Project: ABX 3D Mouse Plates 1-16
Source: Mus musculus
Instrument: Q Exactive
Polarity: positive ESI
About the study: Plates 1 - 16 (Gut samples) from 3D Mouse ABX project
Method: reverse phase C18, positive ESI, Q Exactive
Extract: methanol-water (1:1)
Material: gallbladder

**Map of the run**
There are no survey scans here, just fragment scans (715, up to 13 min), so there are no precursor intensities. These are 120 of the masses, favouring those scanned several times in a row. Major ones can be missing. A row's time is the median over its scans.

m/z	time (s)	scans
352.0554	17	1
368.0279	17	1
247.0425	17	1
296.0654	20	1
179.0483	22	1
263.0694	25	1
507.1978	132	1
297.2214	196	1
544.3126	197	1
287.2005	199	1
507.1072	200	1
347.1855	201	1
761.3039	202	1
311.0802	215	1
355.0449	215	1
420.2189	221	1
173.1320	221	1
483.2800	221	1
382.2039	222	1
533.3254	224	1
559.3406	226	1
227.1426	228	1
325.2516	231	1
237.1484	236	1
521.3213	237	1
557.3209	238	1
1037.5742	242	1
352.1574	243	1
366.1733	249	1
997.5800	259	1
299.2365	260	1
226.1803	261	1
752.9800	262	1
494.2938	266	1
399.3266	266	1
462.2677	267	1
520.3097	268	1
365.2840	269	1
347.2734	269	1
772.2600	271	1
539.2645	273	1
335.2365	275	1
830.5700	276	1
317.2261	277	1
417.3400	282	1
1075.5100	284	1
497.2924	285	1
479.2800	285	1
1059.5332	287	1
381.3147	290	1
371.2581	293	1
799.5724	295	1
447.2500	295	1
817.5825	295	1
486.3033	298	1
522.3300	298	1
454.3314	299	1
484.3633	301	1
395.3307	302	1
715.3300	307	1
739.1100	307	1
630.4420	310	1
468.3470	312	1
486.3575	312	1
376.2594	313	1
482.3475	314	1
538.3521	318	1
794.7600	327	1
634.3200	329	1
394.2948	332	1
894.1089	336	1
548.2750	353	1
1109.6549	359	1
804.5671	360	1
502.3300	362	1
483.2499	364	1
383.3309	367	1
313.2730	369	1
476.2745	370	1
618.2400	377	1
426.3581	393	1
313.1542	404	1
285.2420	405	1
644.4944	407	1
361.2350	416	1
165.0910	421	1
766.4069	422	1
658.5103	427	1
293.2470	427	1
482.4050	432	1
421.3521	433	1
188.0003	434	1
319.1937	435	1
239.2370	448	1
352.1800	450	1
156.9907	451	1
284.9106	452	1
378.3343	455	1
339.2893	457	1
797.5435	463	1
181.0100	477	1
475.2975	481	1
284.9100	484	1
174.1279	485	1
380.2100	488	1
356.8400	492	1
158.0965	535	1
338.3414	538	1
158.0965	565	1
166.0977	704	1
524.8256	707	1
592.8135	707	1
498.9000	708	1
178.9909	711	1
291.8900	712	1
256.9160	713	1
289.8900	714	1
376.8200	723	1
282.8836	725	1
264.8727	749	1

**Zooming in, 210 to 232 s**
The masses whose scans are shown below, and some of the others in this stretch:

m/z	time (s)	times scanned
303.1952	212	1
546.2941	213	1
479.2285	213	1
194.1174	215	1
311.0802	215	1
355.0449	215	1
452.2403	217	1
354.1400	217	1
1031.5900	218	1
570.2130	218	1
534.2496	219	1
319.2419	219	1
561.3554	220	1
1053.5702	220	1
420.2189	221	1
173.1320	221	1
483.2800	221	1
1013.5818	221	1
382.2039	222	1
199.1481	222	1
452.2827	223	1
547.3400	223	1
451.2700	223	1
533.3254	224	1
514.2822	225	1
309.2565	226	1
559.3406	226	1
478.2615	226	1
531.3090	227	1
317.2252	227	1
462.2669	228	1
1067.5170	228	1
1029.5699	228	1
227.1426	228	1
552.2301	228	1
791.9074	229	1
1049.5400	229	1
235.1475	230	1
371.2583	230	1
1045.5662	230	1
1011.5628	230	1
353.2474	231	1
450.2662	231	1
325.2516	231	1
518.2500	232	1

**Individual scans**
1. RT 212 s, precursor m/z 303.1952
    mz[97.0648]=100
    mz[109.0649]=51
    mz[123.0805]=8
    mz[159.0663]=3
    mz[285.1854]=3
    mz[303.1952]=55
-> Ion formula C19H27O3+; adduct and structure open. Class: Steroids and steroid derivatives.
Assigned peaks:
- 97.0648: C6H9O+
- 109.0649: C7H9O+
- 123.0805: C8H11O+
- 303.1952: C19H27O3+ precursor

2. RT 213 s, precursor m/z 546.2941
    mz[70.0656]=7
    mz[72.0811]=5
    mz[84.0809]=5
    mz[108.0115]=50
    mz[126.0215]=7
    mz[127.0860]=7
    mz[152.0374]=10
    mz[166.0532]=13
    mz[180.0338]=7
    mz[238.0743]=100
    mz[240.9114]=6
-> Fragments with one fitting formula: 84.0809 C5H10N+, 70.0656 C4H8N+. Tentative formulas, best first: C23H48NO11S+ 0.49.

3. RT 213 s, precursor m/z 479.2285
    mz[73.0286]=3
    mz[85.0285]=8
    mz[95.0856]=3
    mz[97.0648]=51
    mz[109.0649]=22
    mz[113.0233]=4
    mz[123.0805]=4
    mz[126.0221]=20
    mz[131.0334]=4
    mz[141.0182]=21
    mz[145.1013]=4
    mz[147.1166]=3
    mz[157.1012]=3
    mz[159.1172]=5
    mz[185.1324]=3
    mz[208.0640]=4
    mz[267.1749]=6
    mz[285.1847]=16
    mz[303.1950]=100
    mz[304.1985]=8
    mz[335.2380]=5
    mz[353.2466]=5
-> C25H35O9+; most likely C25H34O9 as [M+H]+. No structure assigned. Class: Steroids and steroid derivatives.
Candidates for C25H34O9 [M+H]+, with the chance of each:
- 4-Hadg, CC12CCC3C(CCC4=C(OC5OC(C(=O)O)C(O)C(O)C5O)C(=O)CCC43C)C1CCC2=O: 0.07
- CC12CCC(=O)C=C1CCC1C2CCC2(C)C(OC3OC(C(=O)O)C(O)C(O)C3O)C(=O)CC12 (in silico): 0.03
- not listed: 0.90
Assigned peaks:
- 85.0285: C4H5O2+
- 97.0648: C6H9O+
- 109.0649: C7H9O+
- 113.0233: C5H5O3+
- 123.0805: C8H11O+
- 131.0334: C5H7O4+
- 141.0182: C6H5O4+
- 159.1172: C12H15+
- 267.1749: C19H23O+
- 285.1847: C19H25O2+
- 303.1950: C19H27O3+

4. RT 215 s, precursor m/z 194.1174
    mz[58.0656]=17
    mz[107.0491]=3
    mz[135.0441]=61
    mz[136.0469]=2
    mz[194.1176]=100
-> Tentatively (4-carboxyphenyl)methyl-trimethylazanium, C[N+](C)(C)Cc1ccc(C(=O)O)cc1 (C11H16NO2, [M]+).
Candidates for C11H16NO2 [M]+, with the chance of each:
- (4-carboxyphenyl)methyl-trimethylazanium, C[N+](C)(C)Cc1ccc(C(=O)O)cc1: 0.58
- (3-carboxyphenyl)methyl-trimethylazanium, C[N+](C)(C)Cc1cccc(C(=O)O)c1: 0.06
- not listed: 0.36
Assigned peaks:
- 58.0656: C3H8N+
- 107.0491: C7H7O+
- 135.0441: C8H7O2+
- 194.1176: C11H16NO2+ precursor

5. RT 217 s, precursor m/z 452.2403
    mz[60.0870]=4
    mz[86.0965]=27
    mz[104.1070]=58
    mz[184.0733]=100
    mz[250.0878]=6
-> Tentatively the lipid LPC 12:2;O (C20H38NO8P, [M+H]+).
Assigned peaks:
- 86.0965: C5H12N+
- 104.1070: C5H14NO+
- 184.0733: C5H15NO4P+

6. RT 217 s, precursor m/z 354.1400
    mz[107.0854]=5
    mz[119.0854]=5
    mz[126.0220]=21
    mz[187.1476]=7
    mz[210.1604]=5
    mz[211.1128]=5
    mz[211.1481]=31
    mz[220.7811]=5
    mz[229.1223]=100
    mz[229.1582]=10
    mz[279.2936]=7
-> Fragments with one fitting formula: 119.0854 C9H11+, 107.0854 C8H11+. Tentative formulas, best first: C17H25ClN3OS+ 0.16.

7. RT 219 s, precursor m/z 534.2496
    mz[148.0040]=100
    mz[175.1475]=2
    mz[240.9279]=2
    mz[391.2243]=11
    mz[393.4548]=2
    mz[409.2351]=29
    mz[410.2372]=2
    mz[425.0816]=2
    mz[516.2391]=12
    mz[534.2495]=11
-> C26H41NNaO7S+; most likely C26H41NO7S as [M+Na]+. No structure assigned. Class: Steroids and steroid derivatives.
Assigned peaks:
- 148.0040: C2H7NNaO3S+
- 409.2351: C24H34NaO4+
- 516.2391: C26H39NNaO6S+
- 534.2495: C26H41NNaO7S+ precursor

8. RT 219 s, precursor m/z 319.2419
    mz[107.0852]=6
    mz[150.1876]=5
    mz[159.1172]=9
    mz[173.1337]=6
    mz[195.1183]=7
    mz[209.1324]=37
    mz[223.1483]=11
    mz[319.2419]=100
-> Tentative composition C24H31+.
Assigned peaks:
- 107.0852: C8H11+
- 159.1172: C12H15+
- 209.1324: C16H17+
- 223.1483: C17H19+
- 319.2419: C24H31+ precursor

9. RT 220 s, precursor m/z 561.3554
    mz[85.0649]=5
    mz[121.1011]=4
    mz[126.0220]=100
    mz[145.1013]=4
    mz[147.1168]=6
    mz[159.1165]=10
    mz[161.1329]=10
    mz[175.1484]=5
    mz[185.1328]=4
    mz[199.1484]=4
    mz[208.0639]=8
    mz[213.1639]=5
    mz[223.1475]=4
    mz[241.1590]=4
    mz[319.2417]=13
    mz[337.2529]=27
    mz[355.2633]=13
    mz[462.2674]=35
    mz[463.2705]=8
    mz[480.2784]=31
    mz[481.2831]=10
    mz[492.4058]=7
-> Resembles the [M+NH4]+ spectrum of taurohyocholic acid (CC(CCC(=O)NCCS(=O)(=O)O)C1CCC2C3C(O)C(O)C4CC(O)CCC4(C)C3CCC12C, m/z 533.3255); the precursor differs by +C2H4. So [M+NH4]+ of C28H49NO7S. The formula is firmer than the structure.
Assigned peaks:
- 85.0649: C5H9O+
- 121.1011: C9H13+
- 126.0220: C2H8NO3S+
- 145.1013: C11H13+
- 147.1168: C11H15+
- 159.1165: C12H15+
- 161.1329: C12H17+
- 175.1484: C13H19+
- 185.1328: C14H17+
- 199.1484: C15H19+
- 208.0639: C7H14NO4S+
- 213.1639: C16H21+
- 319.2417: C16H35N2O2S+
- 337.2529: C16H37N2O3S+

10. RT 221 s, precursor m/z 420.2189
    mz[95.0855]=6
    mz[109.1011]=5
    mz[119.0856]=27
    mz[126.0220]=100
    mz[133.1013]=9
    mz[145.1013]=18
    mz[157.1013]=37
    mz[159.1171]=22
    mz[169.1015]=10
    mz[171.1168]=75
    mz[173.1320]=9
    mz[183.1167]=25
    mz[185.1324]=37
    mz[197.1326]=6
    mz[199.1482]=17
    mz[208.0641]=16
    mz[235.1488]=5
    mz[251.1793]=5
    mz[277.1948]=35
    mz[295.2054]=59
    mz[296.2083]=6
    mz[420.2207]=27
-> Fragments with one fitting formula: 173.1320 C13H17+, 171.1168 C13H15+, 169.1015 C13H13+, 159.1171 C12H15+, 157.1013 C12H13+, 145.1013 C11H13+, 133.1013 C10H13+, 119.0856 C9H11+, 95.0855 C7H11+. Tentative formulas, best first: C23H34NO4S+ 0.35.

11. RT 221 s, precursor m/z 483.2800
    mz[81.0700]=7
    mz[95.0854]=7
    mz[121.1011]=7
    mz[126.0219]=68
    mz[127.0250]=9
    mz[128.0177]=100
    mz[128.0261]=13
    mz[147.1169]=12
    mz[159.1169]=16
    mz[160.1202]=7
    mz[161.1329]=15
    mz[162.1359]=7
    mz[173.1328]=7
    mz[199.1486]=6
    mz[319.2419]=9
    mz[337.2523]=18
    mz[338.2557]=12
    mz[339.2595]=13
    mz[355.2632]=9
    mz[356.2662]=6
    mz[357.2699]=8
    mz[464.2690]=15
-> Fragments with one fitting formula: 173.1328 C13H17+, 161.1329 C12H17+, 159.1169 C12H15+, 147.1169 C11H15+, 121.1011 C9H13+, 95.0854 C7H11+, 81.0700 C6H9+.

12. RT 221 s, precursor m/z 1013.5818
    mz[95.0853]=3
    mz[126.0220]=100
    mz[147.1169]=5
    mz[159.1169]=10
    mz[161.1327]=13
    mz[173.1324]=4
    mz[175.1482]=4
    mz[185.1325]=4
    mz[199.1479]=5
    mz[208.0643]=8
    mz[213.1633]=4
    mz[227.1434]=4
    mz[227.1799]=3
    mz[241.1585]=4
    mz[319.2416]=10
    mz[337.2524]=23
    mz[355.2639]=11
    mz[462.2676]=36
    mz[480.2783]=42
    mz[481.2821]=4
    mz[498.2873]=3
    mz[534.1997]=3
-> Tentative composition C52H89N2O13S2+. This ion alone may not settle the call.
Assigned peaks:
- 126.0220: C2H8NO3S+
- 147.1169: C11H15+
- 159.1169: C12H15+
- 161.1327: C12H17+
- 173.1324: C13H17+
- 175.1482: C13H19+
- 199.1479: C15H19+
- 208.0643: C7H14NO4S+
- 227.1434: C16H19O+
- 355.2639: C24H35O2+
- 462.2676: C26H40NO4S+
- 480.2783: C26H42NO5S+

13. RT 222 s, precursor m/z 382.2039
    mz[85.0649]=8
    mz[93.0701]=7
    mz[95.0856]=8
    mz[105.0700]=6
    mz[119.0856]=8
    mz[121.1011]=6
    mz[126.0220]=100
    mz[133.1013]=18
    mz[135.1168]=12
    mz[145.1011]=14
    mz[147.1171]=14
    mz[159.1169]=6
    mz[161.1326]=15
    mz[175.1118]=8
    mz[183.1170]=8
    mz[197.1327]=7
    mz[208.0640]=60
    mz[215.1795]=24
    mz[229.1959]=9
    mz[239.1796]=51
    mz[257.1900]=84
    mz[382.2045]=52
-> Ion formula C20H32NO4S+; adduct and structure open. Class: Fatty Acyls.
Assigned peaks:
- 85.0649: C5H9O+
- 93.0701: C7H9+
- 95.0856: C7H11+
- 105.0700: C8H9+
- 119.0856: C9H11+
- 121.1011: C9H13+
- 126.0220: C2H8NO3S+
- 133.1013: C10H13+
- 135.1168: C10H15+
- 145.1011: C11H13+
- 147.1171: C11H15+
- 159.1169: C12H15+
- 161.1326: C12H17+
- 175.1118: C12H15O+
- 183.1170: C14H15+
- 197.1327: C15H17+
- 208.0640: C7H14NO4S+
- 215.1795: C16H23+
- 229.1959: C17H25+
- 239.1796: C18H23+
- 257.1900: C18H25O+
- 382.2045: C20H32NO4S+ precursor

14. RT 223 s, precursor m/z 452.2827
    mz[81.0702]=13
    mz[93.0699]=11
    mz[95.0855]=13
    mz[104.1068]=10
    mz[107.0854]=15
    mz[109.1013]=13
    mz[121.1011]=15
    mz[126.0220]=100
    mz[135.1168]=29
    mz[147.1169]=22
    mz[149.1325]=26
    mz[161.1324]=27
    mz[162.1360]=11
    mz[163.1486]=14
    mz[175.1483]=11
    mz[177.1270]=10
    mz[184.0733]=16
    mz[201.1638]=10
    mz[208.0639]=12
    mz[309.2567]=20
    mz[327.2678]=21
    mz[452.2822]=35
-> Level 3: related to the [M+H-2H2O]+ ion of (((7a,12b)-7,12-dihydroxy-24-oxocholan-24-yl)amino)ethanesulfonic acid, CC(CCC(=O)NCCS(=O)(=O)O)C1CCC2C3C(O)CC4CCCCC4(C)C3CC(O)C12C, with -C (-12.0000 Da). Ion formula C25H42NO4S+. Treat the relationship as a lead only.
Assigned peaks:
- 81.0702: C6H9+
- 93.0699: C7H9+
- 95.0855: C7H11+
- 107.0854: C8H11+
- 109.1013: C8H13+
- 121.1011: C9H13+
- 126.0220: C2H8NO3S+
- 135.1168: C10H15+
- 147.1169: C11H15+
- 149.1325: C11H17+
- 161.1324: C12H17+
- 163.1486: C12H19+
- 175.1483: C13H19+
- 177.1270: C12H17O+
- 201.1638: C15H21+
- 208.0639: C7H14NO4S+
- 309.2567: C23H33+
- 327.2678: C23H35O+
- 452.2822: C25H42NO4S+ precursor

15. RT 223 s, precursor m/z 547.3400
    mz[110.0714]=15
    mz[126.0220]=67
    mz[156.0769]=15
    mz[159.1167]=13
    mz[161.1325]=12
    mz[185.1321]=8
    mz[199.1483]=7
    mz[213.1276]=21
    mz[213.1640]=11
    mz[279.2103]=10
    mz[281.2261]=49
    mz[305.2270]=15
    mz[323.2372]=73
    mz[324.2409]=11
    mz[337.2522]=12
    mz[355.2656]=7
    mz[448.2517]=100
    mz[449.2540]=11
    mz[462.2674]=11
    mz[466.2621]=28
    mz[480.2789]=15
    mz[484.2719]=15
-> Fragments with one fitting formula: 161.1325 C12H17+, 159.1167 C12H15+, 156.0769 C6H10N3O2+, 110.0714 C5H8N3+.

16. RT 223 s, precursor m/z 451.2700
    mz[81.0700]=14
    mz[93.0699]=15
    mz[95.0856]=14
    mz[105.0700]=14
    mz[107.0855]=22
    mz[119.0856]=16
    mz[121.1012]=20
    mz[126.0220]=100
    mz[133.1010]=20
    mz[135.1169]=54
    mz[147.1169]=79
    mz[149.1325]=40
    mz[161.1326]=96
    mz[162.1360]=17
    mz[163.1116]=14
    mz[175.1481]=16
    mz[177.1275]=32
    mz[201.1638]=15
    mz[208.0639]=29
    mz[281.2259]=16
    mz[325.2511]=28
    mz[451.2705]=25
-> Tentative composition C25H40NO4S+. The selected precursor is its M+1 isotope peak.

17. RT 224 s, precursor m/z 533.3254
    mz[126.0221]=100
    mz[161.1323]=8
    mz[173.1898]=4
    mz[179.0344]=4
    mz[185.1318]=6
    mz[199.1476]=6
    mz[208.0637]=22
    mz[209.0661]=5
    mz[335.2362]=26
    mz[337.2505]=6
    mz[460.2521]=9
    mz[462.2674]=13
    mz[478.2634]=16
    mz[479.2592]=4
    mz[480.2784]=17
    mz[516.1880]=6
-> [M+NH4]+ of C26H45NO7S; a weak lead is taurohyocholic acid, CC(CCC(=O)NCCS(=O)(=O)O)C1CCC2C3C(O)C(O)C4CC(O)CCC4(C)C3CCC12C or something close to it. Class: Steroids and steroid derivatives. This scan alone may not settle the call.
Candidates for C26H45NO7S [M+NH4]+, with the chance of each:
- taurohyocholic acid, CC(CCC(=O)NCCS(=O)(=O)O)C1CCC2C3C(O)C(O)C4CC(O)CCC4(C)C3CCC12C: 0.14
- CC(CCC(=O)NCCS(=O)(=O)O)C1CCC2C3(O)CCC4CC(O)CCC4(C)C3CC(O)C12C: 0.06
- not listed: 0.80
Assigned peaks:
- 126.0221: C2H8NO3S+
- 161.1323: C12H17+
- 185.1318: C14H17+
- 199.1476: C15H19+
- 208.0637: C7H14NO4S+
- 462.2674: C26H40NO4S+
- 480.2784: C26H42NO5S+

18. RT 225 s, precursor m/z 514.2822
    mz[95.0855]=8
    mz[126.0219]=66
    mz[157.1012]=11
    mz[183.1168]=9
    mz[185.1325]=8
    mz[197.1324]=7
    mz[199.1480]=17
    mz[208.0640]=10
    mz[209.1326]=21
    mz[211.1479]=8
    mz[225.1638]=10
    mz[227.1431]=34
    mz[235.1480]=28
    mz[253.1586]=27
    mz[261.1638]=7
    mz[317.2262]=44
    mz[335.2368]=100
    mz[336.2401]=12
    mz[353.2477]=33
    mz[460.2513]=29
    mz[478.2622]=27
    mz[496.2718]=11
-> Tentatively 7-oxo-taurodeoxycholate, CC(CCC(=O)NCCS(=O)(=O)O)C1CCC2C3C(=O)CC4CC(O)CCC4(C)C3CC(O)C12C (C26H43NO7S, [M+H]+). Class: Steroids and steroid derivatives.
Candidates for C26H43NO7S [M+H]+, with the chance of each:
- 7-oxo-taurodeoxycholate, CC(CCC(=O)NCCS(=O)(=O)O)C1CCC2C3C(=O)CC4CC(O)CCC4(C)C3CC(O)C12C: 0.54
- not listed: 0.46
Assigned peaks:
- 95.0855: C7H11+
- 126.0219: C2H8NO3S+
- 157.1012: C12H13+
- 183.1168: C14H15+
- 185.1325: C14H17+
- 197.1324: C15H17+
- 199.1480: C15H19+
- 208.0640: C7H14NO4S+
- 209.1326: C16H17+
- 211.1479: C16H19+
- 225.1638: C17H21+
- 227.1431: C16H19O+
- 235.1480: C18H19+
- 253.1586: C18H21O+
- 261.1638: C20H21+
- 317.2262: C24H29+
- 335.2368: C24H31O+
- 353.2477: C24H33O2+
- 460.2513: C26H38NO4S+
- 478.2622: C26H40NO5S+
- 496.2718: C26H42NO6S+

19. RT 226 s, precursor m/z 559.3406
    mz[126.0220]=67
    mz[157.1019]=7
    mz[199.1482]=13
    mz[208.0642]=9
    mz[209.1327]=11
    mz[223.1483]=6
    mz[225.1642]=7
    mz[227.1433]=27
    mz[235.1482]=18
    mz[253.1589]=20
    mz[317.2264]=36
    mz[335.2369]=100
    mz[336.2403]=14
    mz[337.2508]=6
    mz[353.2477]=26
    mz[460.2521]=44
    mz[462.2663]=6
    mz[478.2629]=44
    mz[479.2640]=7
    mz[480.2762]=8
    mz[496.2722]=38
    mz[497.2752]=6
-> Tentative formulas, best first: C28H51N2O7S+ 0.15. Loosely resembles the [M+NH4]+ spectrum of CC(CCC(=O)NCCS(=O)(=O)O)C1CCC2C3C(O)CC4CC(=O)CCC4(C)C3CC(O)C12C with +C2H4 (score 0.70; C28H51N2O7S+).

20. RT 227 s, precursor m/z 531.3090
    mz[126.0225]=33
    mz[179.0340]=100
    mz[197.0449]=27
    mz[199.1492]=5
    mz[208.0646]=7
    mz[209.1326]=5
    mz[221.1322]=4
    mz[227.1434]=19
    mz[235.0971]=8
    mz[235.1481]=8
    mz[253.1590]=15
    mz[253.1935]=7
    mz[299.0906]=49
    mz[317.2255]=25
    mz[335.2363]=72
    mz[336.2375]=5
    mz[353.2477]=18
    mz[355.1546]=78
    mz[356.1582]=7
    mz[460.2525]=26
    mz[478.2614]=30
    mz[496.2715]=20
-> Comes out with scan 18, and together they fit one molecule, C26H43NO7S, as [M+H]+ there and [M+NH4]+ here. That would make the ion C26H47N2O7S+.
Candidates for C26H43NO7S [M+NH4]+, with the chance of each:
- CC(CCC(=O)NCCS(=O)(=O)O)C1CCC2C3C(=O)C(O)C4CC(O)CCC4(C)C3CCC12C (in silico): 0.11
- 7-oxo-taurodeoxycholate, CC(CCC(=O)NCCS(=O)(=O)O)C1CCC2C3C(=O)CC4CC(O)CCC4(C)C3CC(O)C12C: 0.04
- not listed: 0.85
Assigned peaks:
- 126.0225: C2H8NO3S+
- 179.0340: C9H7O4+
- 197.0449: C9H9O5+
- 199.1492: C15H19+
- 208.0646: C7H14NO4S+
- 227.1434: C16H19O+
- 235.0971: C13H15O4+
- 299.0906: C9H19N2O7S+
- 355.1546: C13H27N2O7S+
- 460.2525: C26H38NO4S+
- 478.2614: C26H40NO5S+
- 496.2715: C26H42NO6S+

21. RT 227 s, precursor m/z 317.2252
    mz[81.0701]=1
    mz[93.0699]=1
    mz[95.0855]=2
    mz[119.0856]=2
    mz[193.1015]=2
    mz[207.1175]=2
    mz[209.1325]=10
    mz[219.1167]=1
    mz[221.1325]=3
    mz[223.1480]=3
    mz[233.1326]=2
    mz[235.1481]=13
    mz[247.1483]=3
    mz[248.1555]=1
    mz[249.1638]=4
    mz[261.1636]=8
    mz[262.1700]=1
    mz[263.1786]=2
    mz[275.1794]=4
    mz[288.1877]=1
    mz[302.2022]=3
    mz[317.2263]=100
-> Tentative composition C24H29+.
Assigned peaks:
- 81.0701: C6H9+
- 93.0699: C7H9+
- 95.0855: C7H11+
- 119.0856: C9H11+
- 193.1015: C15H13+
- 207.1175: C16H15+
- 209.1325: C16H17+
- 219.1167: C17H15+
- 221.1325: C17H17+
- 223.1480: C17H19+
- 233.1326: C18H17+
- 235.1481: C18H19+
- 247.1483: C19H19+
- 248.1555: C19H20+•
- 249.1638: C19H21+
- 261.1636: C20H21+
- 263.1786: C20H23+
- 275.1794: C21H23+
- 288.1877: C22H24+•
- 302.2022: C23H26+•
- 317.2263: C24H29+ precursor

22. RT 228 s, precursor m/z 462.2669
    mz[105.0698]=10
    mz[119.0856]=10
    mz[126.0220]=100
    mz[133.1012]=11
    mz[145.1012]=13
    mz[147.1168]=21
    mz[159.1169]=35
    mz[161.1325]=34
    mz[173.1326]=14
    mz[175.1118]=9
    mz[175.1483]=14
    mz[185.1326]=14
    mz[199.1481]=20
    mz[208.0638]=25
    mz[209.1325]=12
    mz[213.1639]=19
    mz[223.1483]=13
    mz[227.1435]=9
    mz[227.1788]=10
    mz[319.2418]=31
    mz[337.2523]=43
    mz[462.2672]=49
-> Tentative composition C26H40NO4S+.
Assigned peaks:
- 105.0698: C8H9+
- 119.0856: C9H11+
- 126.0220: C2H8NO3S+
- 133.1012: C10H13+
- 145.1012: C11H13+
- 147.1168: C11H15+
- 159.1169: C12H15+
- 161.1325: C12H17+
- 173.1326: C13H17+
- 175.1118: C12H15O+
- 175.1483: C13H19+
- 185.1326: C14H17+
- 199.1481: C15H19+
- 208.0638: C7H14NO4S+
- 209.1325: C16H17+
- 213.1639: C16H21+
- 223.1483: C17H19+
- 227.1435: C16H19O+
- 227.1788: C17H23+
- 319.2418: C24H31+
- 337.2523: C24H33O+
- 462.2672: C26H40NO4S+ precursor

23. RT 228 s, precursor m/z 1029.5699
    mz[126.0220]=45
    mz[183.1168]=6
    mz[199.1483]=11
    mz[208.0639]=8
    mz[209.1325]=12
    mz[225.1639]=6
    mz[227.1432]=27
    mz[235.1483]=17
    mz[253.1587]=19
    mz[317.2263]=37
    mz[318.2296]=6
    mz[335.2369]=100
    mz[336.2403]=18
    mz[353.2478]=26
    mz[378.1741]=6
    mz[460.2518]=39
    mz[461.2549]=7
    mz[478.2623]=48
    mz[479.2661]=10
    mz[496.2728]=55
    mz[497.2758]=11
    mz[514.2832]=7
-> Tentative composition C52H87N2O14S2+. The selected precursor is its M+2 isotope peak.

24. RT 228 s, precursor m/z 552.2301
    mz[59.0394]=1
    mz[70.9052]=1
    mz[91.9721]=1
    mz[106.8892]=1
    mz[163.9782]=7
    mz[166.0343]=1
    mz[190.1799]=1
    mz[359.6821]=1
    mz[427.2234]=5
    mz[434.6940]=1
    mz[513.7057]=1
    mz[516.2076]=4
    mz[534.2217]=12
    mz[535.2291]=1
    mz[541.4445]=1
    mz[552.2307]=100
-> Formula only (level 4): ion C26H31FN9O2S+; adduct uncertain.
Assigned peaks:
- 190.1799: C10H24NO2+
- 427.2234: C25H27N6O+
- 516.2076: C26H27FN9S+
- 534.2217: C26H29FN9OS+
- 535.2291: C26H30FN9OS+•
- 552.2307: C26H31FN9O2S+ precursor

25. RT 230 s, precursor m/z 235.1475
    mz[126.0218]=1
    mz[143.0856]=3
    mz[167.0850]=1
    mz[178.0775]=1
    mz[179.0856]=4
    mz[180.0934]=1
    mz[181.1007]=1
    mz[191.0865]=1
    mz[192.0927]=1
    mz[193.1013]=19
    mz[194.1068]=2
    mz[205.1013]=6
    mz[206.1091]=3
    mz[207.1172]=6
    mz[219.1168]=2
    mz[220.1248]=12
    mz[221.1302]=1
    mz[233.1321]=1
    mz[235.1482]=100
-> Ion formula C18H19+; adduct and structure open.
Assigned peaks:
- 143.0856: C11H11+
- 167.0850: C13H11+
- 179.0856: C14H11+
- 193.1013: C15H13+
- 205.1013: C16H13+
- 206.1091: C16H14+•
- 207.1172: C16H15+
- 219.1168: C17H15+
- 220.1248: C17H16+•
- 235.1482: C18H19+ precursor

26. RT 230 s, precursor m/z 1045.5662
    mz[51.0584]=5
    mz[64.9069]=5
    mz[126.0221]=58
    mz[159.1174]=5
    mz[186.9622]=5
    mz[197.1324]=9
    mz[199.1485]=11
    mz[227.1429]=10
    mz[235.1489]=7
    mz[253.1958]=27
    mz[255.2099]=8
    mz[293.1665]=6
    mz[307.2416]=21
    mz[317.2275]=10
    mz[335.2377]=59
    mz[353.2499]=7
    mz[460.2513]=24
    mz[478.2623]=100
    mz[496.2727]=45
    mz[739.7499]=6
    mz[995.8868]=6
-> Tentative composition C52H89N2O15S2+. This ion alone may not settle the call.
Assigned peaks:
- 126.0221: C2H8NO3S+
- 159.1174: C12H15+
- 186.9622: C5H3N2O2S2+
- 197.1324: C15H17+
- 199.1485: C15H19+
- 227.1429: C16H19O+
- 235.1489: C18H19+
- 253.1958: C19H25+
- 255.2099: C19H27+
- 317.2275: C24H29+
- 353.2499: C21H37O2S+
- 460.2513: C26H38NO4S+
- 478.2623: C26H40NO5S+
- 496.2727: C26H42NO6S+

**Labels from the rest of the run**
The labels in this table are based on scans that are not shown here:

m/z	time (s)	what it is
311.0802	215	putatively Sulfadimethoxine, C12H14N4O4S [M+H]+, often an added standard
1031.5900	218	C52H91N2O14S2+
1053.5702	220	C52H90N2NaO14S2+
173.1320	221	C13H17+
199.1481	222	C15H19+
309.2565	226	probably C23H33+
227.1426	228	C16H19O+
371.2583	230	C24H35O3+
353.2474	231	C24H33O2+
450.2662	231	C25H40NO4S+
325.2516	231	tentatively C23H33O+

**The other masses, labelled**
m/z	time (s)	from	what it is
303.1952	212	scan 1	C19H27O3+
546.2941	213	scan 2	not assigned
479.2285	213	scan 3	probably C25H34O9 [M+H]+
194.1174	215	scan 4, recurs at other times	tentatively (4-carboxyphenyl)methyl-trimethylazanium, C11H16NO2 [M]+, usually a lab contaminant (perhaps background, or a peak's tail)
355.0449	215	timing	probably [M+2Na-H]+ of the molecule that gives 311.0802 (putatively Sulfadimethoxine), often an added standard
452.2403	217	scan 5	tentatively LPC 12:2;O, C20H38NO8P [M+H]+
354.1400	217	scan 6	not assigned
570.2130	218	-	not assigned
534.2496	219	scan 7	probably C26H41NO7S [M+Na]+
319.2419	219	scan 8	tentatively C24H31+
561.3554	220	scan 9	probably C28H49NO7S [M+NH4]+
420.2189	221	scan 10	not assigned
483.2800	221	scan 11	not assigned
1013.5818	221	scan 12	tentatively C52H89N2O13S2+
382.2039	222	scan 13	C20H32NO4S+
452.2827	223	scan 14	C25H42NO4S+
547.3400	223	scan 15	not assigned
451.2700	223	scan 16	perhaps an isotope peak of C25H40NO4S+
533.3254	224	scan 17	tentatively taurohyocholic acid or an isomer, C26H45NO7S [M+NH4]+
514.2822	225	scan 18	tentatively 7-oxo-taurodeoxycholate, C26H43NO7S [M+H]+
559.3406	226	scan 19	not assigned
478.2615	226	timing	probably [M+H-2H2O]+ of the molecule that gives 514.2822 (tentatively 7-oxo-taurodeoxycholate)
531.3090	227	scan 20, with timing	probably [M+NH4]+ of the molecule that gives 514.2822 (tentatively 7-oxo-taurodeoxycholate)
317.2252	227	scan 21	tentatively C24H29+
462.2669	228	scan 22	tentatively C26H40NO4S+
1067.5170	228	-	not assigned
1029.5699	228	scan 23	perhaps an isotope peak of C52H87N2O14S2+
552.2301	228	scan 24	C26H31FN9O2S+
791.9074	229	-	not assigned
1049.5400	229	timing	probably [2M+Na]+ of the molecule that gives 514.2822 (tentatively 7-oxo-taurodeoxycholate)
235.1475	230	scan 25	C18H19+
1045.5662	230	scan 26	tentatively C52H89N2O15S2+
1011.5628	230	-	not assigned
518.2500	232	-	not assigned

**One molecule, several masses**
- At 215 s, 2 masses probably come from one molecule, putatively Sulfadimethoxine (C12H14N4O4S), often an added standard: 311.0802 [M+H]+ and 355.0449 [M+2Na-H]+.
- At 225 s, 4 masses probably come from one molecule, tentatively 7-oxo-taurodeoxycholate (C26H43NO7S): 514.2822 [M+H]+, 531.3090 [M+NH4]+, 478.2615 [M+H-2H2O]+ and 1049.5400 [2M+Na]+.